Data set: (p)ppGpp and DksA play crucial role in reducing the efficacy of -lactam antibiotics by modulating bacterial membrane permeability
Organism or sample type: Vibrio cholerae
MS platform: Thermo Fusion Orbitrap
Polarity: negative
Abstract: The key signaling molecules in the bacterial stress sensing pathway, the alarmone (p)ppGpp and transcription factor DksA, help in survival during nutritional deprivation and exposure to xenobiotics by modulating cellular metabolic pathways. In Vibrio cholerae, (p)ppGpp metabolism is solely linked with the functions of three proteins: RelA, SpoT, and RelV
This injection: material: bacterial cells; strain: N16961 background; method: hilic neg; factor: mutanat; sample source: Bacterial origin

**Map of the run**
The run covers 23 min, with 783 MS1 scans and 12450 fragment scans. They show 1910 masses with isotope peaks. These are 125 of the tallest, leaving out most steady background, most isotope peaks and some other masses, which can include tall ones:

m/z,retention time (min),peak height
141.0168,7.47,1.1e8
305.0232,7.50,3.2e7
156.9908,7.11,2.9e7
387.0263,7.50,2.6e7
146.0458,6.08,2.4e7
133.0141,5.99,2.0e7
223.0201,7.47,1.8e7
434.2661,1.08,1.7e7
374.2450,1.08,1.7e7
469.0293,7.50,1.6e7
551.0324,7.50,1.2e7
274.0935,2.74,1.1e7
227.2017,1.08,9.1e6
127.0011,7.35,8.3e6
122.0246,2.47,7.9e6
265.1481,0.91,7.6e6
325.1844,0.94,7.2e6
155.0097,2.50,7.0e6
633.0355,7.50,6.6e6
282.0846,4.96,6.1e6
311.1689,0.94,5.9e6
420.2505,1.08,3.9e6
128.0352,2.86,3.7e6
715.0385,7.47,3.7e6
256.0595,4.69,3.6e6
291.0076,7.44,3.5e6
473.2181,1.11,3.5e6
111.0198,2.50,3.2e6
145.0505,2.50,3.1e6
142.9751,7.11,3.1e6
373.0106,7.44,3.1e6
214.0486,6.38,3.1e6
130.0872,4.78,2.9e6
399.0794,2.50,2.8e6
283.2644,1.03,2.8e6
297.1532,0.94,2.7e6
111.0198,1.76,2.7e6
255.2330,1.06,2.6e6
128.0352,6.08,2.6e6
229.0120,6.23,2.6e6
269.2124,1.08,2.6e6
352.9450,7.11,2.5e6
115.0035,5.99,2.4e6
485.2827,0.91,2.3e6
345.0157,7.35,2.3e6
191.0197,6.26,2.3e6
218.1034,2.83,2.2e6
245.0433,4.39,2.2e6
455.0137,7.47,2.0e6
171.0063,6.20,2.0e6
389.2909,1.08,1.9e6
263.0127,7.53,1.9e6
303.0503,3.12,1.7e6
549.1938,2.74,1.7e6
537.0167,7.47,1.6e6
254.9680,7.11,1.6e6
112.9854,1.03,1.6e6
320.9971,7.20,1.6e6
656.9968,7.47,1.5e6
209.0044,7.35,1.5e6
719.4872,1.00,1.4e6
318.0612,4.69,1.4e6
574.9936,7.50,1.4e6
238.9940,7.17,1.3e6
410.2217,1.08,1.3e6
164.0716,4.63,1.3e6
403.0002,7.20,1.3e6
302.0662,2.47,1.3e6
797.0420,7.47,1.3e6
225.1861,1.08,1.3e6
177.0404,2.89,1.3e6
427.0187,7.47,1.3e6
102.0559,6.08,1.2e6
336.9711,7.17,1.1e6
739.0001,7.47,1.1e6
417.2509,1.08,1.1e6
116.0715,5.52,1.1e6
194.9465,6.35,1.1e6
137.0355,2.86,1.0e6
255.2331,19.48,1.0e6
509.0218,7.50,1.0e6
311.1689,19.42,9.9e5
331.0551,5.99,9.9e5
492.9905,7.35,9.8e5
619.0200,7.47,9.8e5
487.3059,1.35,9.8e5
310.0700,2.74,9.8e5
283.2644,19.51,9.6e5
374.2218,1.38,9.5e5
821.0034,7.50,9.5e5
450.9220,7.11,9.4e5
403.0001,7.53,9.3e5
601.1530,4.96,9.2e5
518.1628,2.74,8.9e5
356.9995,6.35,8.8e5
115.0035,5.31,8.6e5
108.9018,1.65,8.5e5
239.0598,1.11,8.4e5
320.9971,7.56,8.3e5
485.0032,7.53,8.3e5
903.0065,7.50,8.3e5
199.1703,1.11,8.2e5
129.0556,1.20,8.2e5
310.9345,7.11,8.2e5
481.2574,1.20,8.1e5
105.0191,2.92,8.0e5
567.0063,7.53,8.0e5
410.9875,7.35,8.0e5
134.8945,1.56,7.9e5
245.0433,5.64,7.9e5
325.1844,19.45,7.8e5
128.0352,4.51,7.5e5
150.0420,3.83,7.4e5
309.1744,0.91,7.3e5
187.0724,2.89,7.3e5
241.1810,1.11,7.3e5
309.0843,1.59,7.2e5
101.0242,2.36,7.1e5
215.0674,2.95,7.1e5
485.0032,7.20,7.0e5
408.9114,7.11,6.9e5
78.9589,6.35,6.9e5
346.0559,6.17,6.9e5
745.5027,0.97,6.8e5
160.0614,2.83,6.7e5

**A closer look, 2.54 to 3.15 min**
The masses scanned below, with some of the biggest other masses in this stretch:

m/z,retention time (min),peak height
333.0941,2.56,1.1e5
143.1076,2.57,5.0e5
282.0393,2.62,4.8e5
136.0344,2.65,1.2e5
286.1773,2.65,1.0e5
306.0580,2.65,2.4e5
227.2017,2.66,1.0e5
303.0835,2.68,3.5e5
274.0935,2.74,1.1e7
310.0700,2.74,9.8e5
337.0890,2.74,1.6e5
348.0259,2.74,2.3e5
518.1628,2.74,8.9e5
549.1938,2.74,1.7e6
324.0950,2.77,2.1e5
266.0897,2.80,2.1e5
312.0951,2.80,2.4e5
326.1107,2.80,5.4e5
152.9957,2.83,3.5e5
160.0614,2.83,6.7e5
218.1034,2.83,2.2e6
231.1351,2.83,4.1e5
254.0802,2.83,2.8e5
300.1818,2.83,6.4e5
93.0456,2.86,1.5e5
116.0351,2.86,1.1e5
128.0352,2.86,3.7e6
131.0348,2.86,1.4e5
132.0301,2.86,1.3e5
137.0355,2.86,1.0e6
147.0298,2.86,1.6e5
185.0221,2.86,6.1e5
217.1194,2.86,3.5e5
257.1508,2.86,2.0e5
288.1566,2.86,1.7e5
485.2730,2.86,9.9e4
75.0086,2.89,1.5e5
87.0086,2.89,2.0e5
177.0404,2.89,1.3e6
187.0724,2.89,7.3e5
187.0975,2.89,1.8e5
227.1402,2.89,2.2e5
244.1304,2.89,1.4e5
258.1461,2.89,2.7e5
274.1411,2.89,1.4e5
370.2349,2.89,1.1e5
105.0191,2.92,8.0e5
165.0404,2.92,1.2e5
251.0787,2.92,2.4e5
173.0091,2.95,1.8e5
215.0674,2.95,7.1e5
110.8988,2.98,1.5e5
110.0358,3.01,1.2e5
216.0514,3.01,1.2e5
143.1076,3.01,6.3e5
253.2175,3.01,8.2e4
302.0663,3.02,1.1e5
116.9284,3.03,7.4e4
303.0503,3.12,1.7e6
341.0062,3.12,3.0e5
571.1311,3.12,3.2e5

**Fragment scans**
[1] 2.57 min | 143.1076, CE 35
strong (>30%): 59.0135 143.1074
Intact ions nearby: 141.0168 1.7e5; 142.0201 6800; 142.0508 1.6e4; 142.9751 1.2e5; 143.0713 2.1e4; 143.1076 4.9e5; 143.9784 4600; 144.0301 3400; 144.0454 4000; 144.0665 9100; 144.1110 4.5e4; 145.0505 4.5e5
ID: C8H15O2-; most likely C8H16O2 as [M-H]-. No structure assigned. Estimated probability 0.89.
Peak assignments: 143.1074 C8H15O2- precursor; 59.0135 C2H3O2- (loss of C6H12)
Possible structures for C8H16O2 [M-H]- (probability): Hexyl acetate, CCCCCCOC(C)=O (25%); something else (75%)

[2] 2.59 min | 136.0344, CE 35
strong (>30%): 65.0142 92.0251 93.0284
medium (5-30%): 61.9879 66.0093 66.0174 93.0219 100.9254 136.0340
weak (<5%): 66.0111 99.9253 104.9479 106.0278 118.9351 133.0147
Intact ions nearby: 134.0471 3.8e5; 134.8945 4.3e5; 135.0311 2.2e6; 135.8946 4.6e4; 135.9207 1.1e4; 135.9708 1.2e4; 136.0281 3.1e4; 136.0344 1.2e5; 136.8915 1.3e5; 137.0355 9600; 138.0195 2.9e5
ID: Composition C5H3N4O-; not identified further. Estimated probability 0.98. Class: Imidazopyrimidines. What was isolated is the M+1 isotope of that ion.

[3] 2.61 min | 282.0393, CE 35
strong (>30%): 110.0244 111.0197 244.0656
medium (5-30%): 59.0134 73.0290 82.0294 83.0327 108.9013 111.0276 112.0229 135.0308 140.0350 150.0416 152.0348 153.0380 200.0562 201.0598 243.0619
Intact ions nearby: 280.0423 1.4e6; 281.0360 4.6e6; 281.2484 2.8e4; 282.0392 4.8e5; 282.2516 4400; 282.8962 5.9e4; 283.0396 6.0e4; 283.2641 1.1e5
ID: Not annotated.

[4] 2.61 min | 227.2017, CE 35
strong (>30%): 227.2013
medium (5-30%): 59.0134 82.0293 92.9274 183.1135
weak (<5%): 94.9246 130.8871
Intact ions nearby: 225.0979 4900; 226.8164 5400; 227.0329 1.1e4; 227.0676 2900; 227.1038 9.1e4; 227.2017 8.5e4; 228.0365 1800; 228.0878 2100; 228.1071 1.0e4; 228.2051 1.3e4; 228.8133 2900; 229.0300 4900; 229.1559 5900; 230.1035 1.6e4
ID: C14H27O2-; most likely C14H28O2 as [M-H]-. No structure assigned. The spectrum may be mixed.

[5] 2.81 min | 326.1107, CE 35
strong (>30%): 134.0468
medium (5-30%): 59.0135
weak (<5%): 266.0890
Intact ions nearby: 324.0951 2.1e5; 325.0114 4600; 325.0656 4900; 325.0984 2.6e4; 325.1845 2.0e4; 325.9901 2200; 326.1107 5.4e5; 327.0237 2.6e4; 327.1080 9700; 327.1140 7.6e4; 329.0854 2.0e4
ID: [M+CH3COO]- of C10H13N5O4, probably Adenosine, Nc1ncnc2c1ncn2C1OC(CO)C(O)C1O. Estimated probability 0.72.
Peak assignments: 134.0468 C5H4N5- deprotonated adenine; 59.0135 C2H3O2-
Possible structures for C10H13N5O4 [M+CH3COO]- (probability): Adenosine, Nc1ncnc2c1ncn2C1OC(CO)C(O)C1O (72%); something else (28%)

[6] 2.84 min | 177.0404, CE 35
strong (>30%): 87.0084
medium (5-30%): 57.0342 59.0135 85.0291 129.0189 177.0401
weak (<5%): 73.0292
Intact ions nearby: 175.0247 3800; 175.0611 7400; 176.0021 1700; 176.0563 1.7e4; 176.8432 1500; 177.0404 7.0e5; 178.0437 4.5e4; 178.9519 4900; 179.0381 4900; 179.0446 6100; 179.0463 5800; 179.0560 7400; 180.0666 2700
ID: C6H10O6, seen as [M-H]-. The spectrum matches 2-keto-3-deoxy-d-gluconic acid, O=C(O)C(=O)CC(O)C(O)CO (MSI level 2).
Peak assignments: 177.0401 C6H9O6- precursor; 129.0189 C5H5O4- (loss of CH4O2); 87.0084 C3H3O3- (loss of C3H6O3); 85.0291 C4H5O2- (loss of C2H4O4); 73.0292 C3H5O2- (loss of C3H4O4); 59.0135 C2H3O2- acetate or sugar cross-ring ion; 57.0342 C3H5O- (loss of C3H4O5)

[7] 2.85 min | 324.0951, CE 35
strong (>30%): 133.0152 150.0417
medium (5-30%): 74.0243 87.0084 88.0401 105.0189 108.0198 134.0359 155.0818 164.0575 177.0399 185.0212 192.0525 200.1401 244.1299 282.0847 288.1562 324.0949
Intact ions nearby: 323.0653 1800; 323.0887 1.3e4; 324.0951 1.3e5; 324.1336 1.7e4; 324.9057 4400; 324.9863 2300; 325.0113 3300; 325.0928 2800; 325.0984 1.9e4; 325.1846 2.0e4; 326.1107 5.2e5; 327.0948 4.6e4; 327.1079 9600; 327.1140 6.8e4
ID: C12H14N5O6-; most likely C12H15N5O6 as [M-H]-. No structure assigned. Estimated probability 0.98. Class: Purine nucleosides.
Peak assignments: 324.0949 C12H14N5O6- precursor; 192.0525 C7H6N5O2- (loss of C5H8O4); 177.0399 C6H9O6- (loss of C6H5N5); 164.0575 C6H6N5O- (loss of C6H8O5); 155.0818 C7H11N2O2- (loss of C5H3N3O4); 150.0417 C5H4N5O- (loss of C7H10O5); 134.0359 C6H4N3O- (loss of C6H10N2O5); 108.0198 C4H2N3O-; 105.0189 C3H5O4-; 88.0401 C3H6NO2-; 87.0084 C3H3O3-; 74.0243 C2H4NO2-

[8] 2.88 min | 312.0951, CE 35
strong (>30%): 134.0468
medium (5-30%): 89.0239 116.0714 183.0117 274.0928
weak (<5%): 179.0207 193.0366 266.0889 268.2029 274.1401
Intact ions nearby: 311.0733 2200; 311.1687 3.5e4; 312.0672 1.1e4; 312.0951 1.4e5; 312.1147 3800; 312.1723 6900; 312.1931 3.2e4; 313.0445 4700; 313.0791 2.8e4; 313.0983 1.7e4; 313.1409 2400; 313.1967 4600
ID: Appears at about the same time as scan 5, and the two masses fit one molecule, C10H13N5O4, as [M+CH3COO]- there and [M+HCOO]- here. That would make the ion C11H14N5O6-.
Peak assignments: 134.0468 C5H4N5- (loss of C6H10O6); 116.0714 C5H10NO2- (loss of C6H4N4O4); 89.0239 C3H5O3-

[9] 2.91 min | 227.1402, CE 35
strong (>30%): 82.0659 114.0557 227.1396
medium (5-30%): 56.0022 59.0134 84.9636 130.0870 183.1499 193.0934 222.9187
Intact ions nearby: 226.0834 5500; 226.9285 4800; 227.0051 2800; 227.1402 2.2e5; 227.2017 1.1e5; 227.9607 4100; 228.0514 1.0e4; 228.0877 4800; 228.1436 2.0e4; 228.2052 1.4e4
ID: C11H19N2O3-; most likely C11H20N2O3 as [M-H]-. No structure assigned. Estimated probability 0.96.
Peak assignments: 227.1396 C11H19N2O3- precursor; 183.1499 C10H19N2O- (loss of CO2); 130.0870 C6H12NO2- (loss of C5H7NO); 114.0557 C5H8NO2- (loss of C6H11NO); 82.0659 C5H8N- (loss of C6H11NO3); 59.0134 C2H3O2- (loss of C9H16N2O)

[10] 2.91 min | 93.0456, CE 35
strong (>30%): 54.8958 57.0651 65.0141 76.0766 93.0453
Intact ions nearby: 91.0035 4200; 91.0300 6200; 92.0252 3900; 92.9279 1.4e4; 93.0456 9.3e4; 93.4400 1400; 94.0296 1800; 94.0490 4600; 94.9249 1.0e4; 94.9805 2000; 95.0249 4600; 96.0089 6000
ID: Ion formula probably C5H5N2-. Possibly formed in the source.

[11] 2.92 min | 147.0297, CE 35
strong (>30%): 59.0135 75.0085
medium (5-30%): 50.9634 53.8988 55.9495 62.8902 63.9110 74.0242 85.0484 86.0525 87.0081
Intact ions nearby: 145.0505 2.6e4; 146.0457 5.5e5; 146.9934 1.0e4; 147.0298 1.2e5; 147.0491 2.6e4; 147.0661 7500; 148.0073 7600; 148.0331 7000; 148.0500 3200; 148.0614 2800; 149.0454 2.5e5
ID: Composition C5H7O5-; not identified further. Estimated probability 1.00.
Peak assignments: 87.0081 C3H3O3- (loss of C2H4O2); 75.0085 C2H3O3- (loss of C3H4O2); 59.0135 C2H3O2- (loss of C3H4O3)

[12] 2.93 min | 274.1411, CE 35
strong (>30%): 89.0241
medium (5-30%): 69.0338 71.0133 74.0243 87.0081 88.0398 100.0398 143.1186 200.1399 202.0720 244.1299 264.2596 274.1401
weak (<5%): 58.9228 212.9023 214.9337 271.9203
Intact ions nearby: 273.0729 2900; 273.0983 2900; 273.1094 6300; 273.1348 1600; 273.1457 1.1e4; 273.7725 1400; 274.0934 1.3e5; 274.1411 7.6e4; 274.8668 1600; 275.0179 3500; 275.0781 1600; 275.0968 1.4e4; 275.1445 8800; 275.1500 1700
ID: C11H20N3O5-; most likely C11H21N3O5 as [M-H]-. No structure assigned. Estimated probability 0.98.
Peak assignments: 274.1401 C11H20N3O5- precursor; 244.1299 C10H18N3O4- (loss of CH2O); 202.0720 C8H12NO5- (loss of C3H8N2); 200.1399 C9H18N3O2- (loss of C2H2O3); 143.1186 C7H15N2O- (loss of C4H5NO4); 100.0398 C4H6NO2- (loss of C7H14N2O3); 89.0241 C3H5O3- (loss of C8H15N3O2); 88.0398 C3H6NO2- (loss of C8H14N2O3); 87.0081 C3H3O3- (loss of C8H17N3O2); 74.0243 C2H4NO2-; 71.0133 C3H3O2-; 69.0338 C4H5O-

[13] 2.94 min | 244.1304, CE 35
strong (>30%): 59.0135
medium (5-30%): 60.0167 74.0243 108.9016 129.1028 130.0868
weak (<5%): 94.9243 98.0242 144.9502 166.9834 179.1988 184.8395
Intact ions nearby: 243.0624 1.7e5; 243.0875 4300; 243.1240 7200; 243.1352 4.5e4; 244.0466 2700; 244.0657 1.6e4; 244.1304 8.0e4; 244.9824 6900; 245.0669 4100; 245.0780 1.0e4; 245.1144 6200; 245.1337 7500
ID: Composition C10H18N3O4-; not identified further. Estimated probability 0.99.
Peak assignments: 130.0868 C6H12NO2- (loss of C4H6N2O2); 129.1028 C6H13N2O- (loss of C4H5NO3); 74.0243 C2H4NO2- (loss of C8H14N2O2); 59.0135 C2H3O2- (loss of C8H15N3O2)

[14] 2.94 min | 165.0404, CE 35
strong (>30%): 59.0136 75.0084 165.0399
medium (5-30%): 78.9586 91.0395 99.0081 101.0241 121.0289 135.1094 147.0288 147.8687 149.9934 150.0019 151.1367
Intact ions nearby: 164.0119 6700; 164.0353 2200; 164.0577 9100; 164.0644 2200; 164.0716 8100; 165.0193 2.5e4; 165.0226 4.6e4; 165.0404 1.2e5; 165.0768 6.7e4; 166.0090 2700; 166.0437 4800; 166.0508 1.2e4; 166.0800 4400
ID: Composition C5H9O6-; not identified further. Estimated probability 0.99.
Peak assignments: 165.0399 C5H9O6- precursor; 147.0288 C5H7O5- (loss of H2O); 101.0241 C4H5O3- (loss of CH2O2 + H2O); 99.0081 C4H3O3-; 91.0395 C3H7O3- (loss of C2H2O3); 75.0084 C2H3O3- (loss of C3H6O3); 59.0136 C2H3O2- (loss of C3H6O4)

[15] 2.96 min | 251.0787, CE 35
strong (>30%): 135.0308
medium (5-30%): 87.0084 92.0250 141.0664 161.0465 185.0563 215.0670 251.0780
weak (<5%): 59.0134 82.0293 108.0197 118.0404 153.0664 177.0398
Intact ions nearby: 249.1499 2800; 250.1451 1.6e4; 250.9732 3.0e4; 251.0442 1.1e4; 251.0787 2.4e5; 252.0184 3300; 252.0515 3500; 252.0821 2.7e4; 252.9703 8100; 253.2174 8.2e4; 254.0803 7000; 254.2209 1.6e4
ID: Composition C10H11N4O4-; not identified further. Estimated probability 1.00.
Peak assignments: 251.0780 C10H11N4O4- precursor; 185.0563 C7H9N2O4- (loss of C3H2N2); 161.0465 C7H5N4O- (loss of C3H6O3); 153.0664 C7H9N2O2- (loss of C3H2N2O2); 141.0664 C6H9N2O2- (loss of C4H2N2O2); 135.0308 C5H3N4O- (loss of C5H8O3); 108.0197 C4H2N3O- (loss of C6H9NO3); 92.0250 C4H2N3- (loss of C6H9NO4); 87.0084 C3H3O3- (loss of C7H8N4O)

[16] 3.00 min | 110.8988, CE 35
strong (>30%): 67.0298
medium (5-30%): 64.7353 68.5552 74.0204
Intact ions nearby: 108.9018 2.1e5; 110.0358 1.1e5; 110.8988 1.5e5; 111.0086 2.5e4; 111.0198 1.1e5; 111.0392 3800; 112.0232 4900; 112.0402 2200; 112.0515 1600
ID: Reads as inorganic or metal-containing ion. A better scan would help confirm this. Estimated probability 0.78. The spectrum may be mixed.

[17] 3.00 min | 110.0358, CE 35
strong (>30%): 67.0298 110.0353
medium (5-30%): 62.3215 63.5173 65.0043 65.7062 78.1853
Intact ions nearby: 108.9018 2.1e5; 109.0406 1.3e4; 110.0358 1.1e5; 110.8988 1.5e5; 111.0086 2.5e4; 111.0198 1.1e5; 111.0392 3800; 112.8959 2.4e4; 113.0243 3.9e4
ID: C4H4N3O-; most likely C4H5N3O as [M-H]-. No structure assigned. A better scan would help confirm this. Estimated probability 0.90.
Peak assignments: 110.0353 C4H4N3O- precursor; 67.0298 C3H3N2- (loss of HNCO)
Possible structures for C4H5N3O [M-H]- (probability): Cytosine, N=c1ccnc(O)[nH]1 (13%); Isocytosine, Nc1nc(=O)cc[nH]1 (6%); something else (81%)

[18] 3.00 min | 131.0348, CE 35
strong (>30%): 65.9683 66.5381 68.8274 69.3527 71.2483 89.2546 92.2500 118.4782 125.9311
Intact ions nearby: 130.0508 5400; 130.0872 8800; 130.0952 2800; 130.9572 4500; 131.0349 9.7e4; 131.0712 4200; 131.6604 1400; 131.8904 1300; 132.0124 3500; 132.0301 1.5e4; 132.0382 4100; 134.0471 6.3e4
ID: Composition C5H7O4-; not identified further. Another ion of the same compound would help confirm this. Much of the strong signal is not assigned to this ion.

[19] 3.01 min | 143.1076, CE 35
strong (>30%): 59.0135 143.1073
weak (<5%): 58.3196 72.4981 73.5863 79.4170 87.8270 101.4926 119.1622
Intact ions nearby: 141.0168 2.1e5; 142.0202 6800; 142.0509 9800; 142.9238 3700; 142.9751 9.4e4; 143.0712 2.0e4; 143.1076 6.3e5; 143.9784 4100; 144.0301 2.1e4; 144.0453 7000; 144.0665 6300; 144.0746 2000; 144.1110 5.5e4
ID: C8H15O2-; most likely C8H16O2 as [M-H]-. No structure assigned. A better scan would help confirm this. Estimated probability 0.76.
Peak assignments: 143.1073 C8H15O2- precursor; 59.0135 C2H3O2- (loss of C6H12)
Possible structures for C8H16O2 [M-H]- (probability): Hexyl acetate, CCCCCCOC(C)=O (22%); something else (78%)

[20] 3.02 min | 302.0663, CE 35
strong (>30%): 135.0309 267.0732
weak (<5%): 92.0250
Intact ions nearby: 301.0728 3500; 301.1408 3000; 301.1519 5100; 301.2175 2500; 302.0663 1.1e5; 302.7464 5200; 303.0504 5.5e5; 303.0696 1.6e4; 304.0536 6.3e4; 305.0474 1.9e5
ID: Ion formula probably C10H13ClN5O4-. Estimated probability 0.67.
Peak assignments: 135.0309 C5H3N4O- (loss of C5H10ClNO3)
Possible structures for C10H13N5O4 [M+Cl]- (probability): NC1C(O)C(CO)OC1n1cnc2c(=O)[nH]cnc21 (15%); NC1C(CO)OC(n2cnc3c(=O)[nH]cnc32)C1O (7%); NC1C(O)C(CO)OC1n1cnc2cnc(=O)[nH]c21 (3%); something else (75%)

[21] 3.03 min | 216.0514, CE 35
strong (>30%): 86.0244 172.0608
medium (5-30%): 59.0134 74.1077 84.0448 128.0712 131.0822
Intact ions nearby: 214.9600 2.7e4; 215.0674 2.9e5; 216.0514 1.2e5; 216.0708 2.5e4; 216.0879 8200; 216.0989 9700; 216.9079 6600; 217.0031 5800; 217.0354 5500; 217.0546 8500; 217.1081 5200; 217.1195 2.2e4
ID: C8H10NO6-; most likely C8H11NO6 as [M-H]-. No structure assigned. Estimated probability 0.98.
Peak assignments: 172.0608 C7H10NO4- (loss of CO2); 128.0712 C6H10NO2- (loss of C2O4); 86.0244 C3H4NO2- (loss of C5H6O4); 84.0448 C4H6NO- (loss of C4H4O5); 59.0134 C2H3O2- (loss of C6H7NO4)
Possible structures for C8H11NO6 [M-H]- (probability): 2-(2-oxopropanoylamino)pentanedioic acid, CC(=O)C(=O)NC(CCC(=O)O)C(=O)O (34%); O=C(O)CCCNC(=O)C(=O)CC(=O)O (in silico) (13%); something else (53%)

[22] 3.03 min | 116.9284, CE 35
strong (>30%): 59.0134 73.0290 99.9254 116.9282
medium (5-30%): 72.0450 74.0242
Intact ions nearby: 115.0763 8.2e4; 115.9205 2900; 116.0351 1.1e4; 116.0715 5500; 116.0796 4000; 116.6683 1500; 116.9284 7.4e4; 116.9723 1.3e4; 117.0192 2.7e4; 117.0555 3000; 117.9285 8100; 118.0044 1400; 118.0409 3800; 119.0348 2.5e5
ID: Unknown.

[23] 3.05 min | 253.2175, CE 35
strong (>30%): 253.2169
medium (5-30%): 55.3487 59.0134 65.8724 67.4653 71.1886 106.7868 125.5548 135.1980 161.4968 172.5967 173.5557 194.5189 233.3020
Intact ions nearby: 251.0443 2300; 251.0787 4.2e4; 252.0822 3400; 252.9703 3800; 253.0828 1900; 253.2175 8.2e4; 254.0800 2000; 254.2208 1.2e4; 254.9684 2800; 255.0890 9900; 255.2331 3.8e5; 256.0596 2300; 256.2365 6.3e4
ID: Ion formula probably C16H29O2-. A better scan would help confirm this.

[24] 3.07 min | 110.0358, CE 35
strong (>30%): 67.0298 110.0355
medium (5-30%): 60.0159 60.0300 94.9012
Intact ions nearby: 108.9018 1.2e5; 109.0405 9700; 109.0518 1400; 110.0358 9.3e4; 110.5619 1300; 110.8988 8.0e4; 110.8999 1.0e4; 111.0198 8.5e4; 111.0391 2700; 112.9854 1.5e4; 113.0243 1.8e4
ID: C4H4N3O-; most likely C4H5N3O as [M-H]-. No structure assigned. A better scan would help confirm this. Estimated probability 0.90.
Peak assignments: 110.0355 C4H4N3O- precursor; 67.0298 C3H3N2- (loss of HNCO)
Possible structures for C4H5N3O [M-H]- (probability): Cytosine, N=c1ccnc(O)[nH]1 (13%); Isocytosine, Nc1nc(=O)cc[nH]1 (6%); something else (81%)

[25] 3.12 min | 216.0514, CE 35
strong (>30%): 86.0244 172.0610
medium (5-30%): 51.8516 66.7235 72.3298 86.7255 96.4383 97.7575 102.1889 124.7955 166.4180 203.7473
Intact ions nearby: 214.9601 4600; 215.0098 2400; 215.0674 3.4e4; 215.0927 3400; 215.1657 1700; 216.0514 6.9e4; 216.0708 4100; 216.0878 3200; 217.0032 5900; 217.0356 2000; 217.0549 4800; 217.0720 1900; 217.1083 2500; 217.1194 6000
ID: Composition C8H10NO6-; not identified further. Much of the strong signal is not assigned to this ion.

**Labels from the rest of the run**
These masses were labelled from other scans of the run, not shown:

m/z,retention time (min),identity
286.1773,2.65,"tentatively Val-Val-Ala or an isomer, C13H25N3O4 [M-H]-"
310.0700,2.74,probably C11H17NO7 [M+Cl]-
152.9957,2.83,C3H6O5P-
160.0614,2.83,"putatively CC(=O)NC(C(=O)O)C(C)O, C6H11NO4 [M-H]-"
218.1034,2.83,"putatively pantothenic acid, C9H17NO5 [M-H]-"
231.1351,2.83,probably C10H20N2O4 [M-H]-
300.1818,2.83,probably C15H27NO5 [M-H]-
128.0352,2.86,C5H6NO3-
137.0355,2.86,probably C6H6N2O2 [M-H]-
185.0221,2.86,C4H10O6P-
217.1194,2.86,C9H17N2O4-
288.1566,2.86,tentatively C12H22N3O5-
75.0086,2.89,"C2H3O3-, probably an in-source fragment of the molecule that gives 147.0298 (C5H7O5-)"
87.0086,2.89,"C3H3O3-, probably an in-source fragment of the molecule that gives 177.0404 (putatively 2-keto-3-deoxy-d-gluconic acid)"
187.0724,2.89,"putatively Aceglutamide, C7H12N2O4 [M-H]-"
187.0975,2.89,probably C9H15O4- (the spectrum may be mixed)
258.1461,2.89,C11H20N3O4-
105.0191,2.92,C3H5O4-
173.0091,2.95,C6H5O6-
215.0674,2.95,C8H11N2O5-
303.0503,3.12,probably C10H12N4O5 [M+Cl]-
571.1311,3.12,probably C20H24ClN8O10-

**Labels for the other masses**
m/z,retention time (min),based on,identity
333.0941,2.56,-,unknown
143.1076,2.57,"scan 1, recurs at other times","probably C8H16O2 [M-H]- (perhaps background, or a peak's tail)"
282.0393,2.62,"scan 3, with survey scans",probably an isotope peak of 279.0391
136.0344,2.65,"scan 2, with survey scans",probably an isotope peak of 135.0311
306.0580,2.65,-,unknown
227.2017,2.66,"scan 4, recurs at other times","probably C14H28O2 [M-H]- (the spectrum may be mixed) (perhaps background, or a peak's tail)"
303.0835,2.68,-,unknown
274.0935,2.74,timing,probably [M-H]- of the molecule that gives 310.0700 (C11H17NO7)
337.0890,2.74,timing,probably [M+NO3]- of the molecule that gives 310.0700 (C11H17NO7)
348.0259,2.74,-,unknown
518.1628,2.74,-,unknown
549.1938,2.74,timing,probably [2M-H]- of the molecule that gives 310.0700 (C11H17NO7)
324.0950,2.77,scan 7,probably C12H15N5O6 [M-H]-
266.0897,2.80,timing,probably [M-H]- of the molecule that gives 326.1107 (likely Adenosine)
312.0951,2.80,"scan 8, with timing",probably [M+HCOO]- of the molecule that gives 326.1107 (likely Adenosine)
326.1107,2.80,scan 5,"likely Adenosine, C10H13N5O4 [M+CH3COO]-"
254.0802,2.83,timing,probably [M+Cl]- of the molecule that gives 218.1034 (putatively pantothenic acid)
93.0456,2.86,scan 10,tentatively C5H5N2-
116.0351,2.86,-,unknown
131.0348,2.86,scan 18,probably C5H7O4- (the spectrum may be mixed)
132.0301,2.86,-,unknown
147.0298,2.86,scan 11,C5H7O5-
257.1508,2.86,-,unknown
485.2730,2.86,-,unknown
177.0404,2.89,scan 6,"putatively 2-keto-3-deoxy-d-gluconic acid, C6H10O6 [M-H]-"
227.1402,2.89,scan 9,probably C11H20N2O3 [M-H]-
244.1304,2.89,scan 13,C10H18N3O4-
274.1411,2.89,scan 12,probably C11H21N3O5 [M-H]-
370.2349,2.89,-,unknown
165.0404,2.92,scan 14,C5H9O6-
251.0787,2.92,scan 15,C10H11N4O4-
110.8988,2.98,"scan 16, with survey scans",probably an isotope peak of 108.9018
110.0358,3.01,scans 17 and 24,probably C4H5N3O [M-H]-
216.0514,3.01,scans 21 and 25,probably C8H11NO6 [M-H]-
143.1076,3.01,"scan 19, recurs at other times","probably C8H16O2 [M-H]- (perhaps background, or a peak's tail)"
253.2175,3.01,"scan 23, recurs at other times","tentatively C16H29O2- (perhaps background, or a peak's tail)"
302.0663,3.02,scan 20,tentatively C10H13ClN5O4-
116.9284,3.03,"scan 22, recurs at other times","unknown (perhaps background, or a peak's tail)"
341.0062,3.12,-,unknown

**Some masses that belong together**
- At 2.74 min, 4 masses probably come from one molecule, C11H17NO7: 310.0700 [M+Cl]-, 274.0935 [M-H]-, 337.0890 [M+NO3]- and 549.1938 [2M-H]-.
- At 2.80 min, 3 masses probably come from one molecule, likely Adenosine (C10H13N5O4): 326.1107 [M+CH3COO]-, 266.0897 [M-H]- and 312.0951 [M+HCOO]-.
- At 2.83 min, 2 masses probably come from one molecule, putatively pantothenic acid (C9H17NO5): 218.1034 [M-H]- and 254.0802 [M+Cl]-.
- At 2.89 min, 2 masses probably come from one molecule, putatively 2-keto-3-deoxy-d-gluconic acid (C6H10O6): 177.0404 [M-H]- and 87.0086 fragment.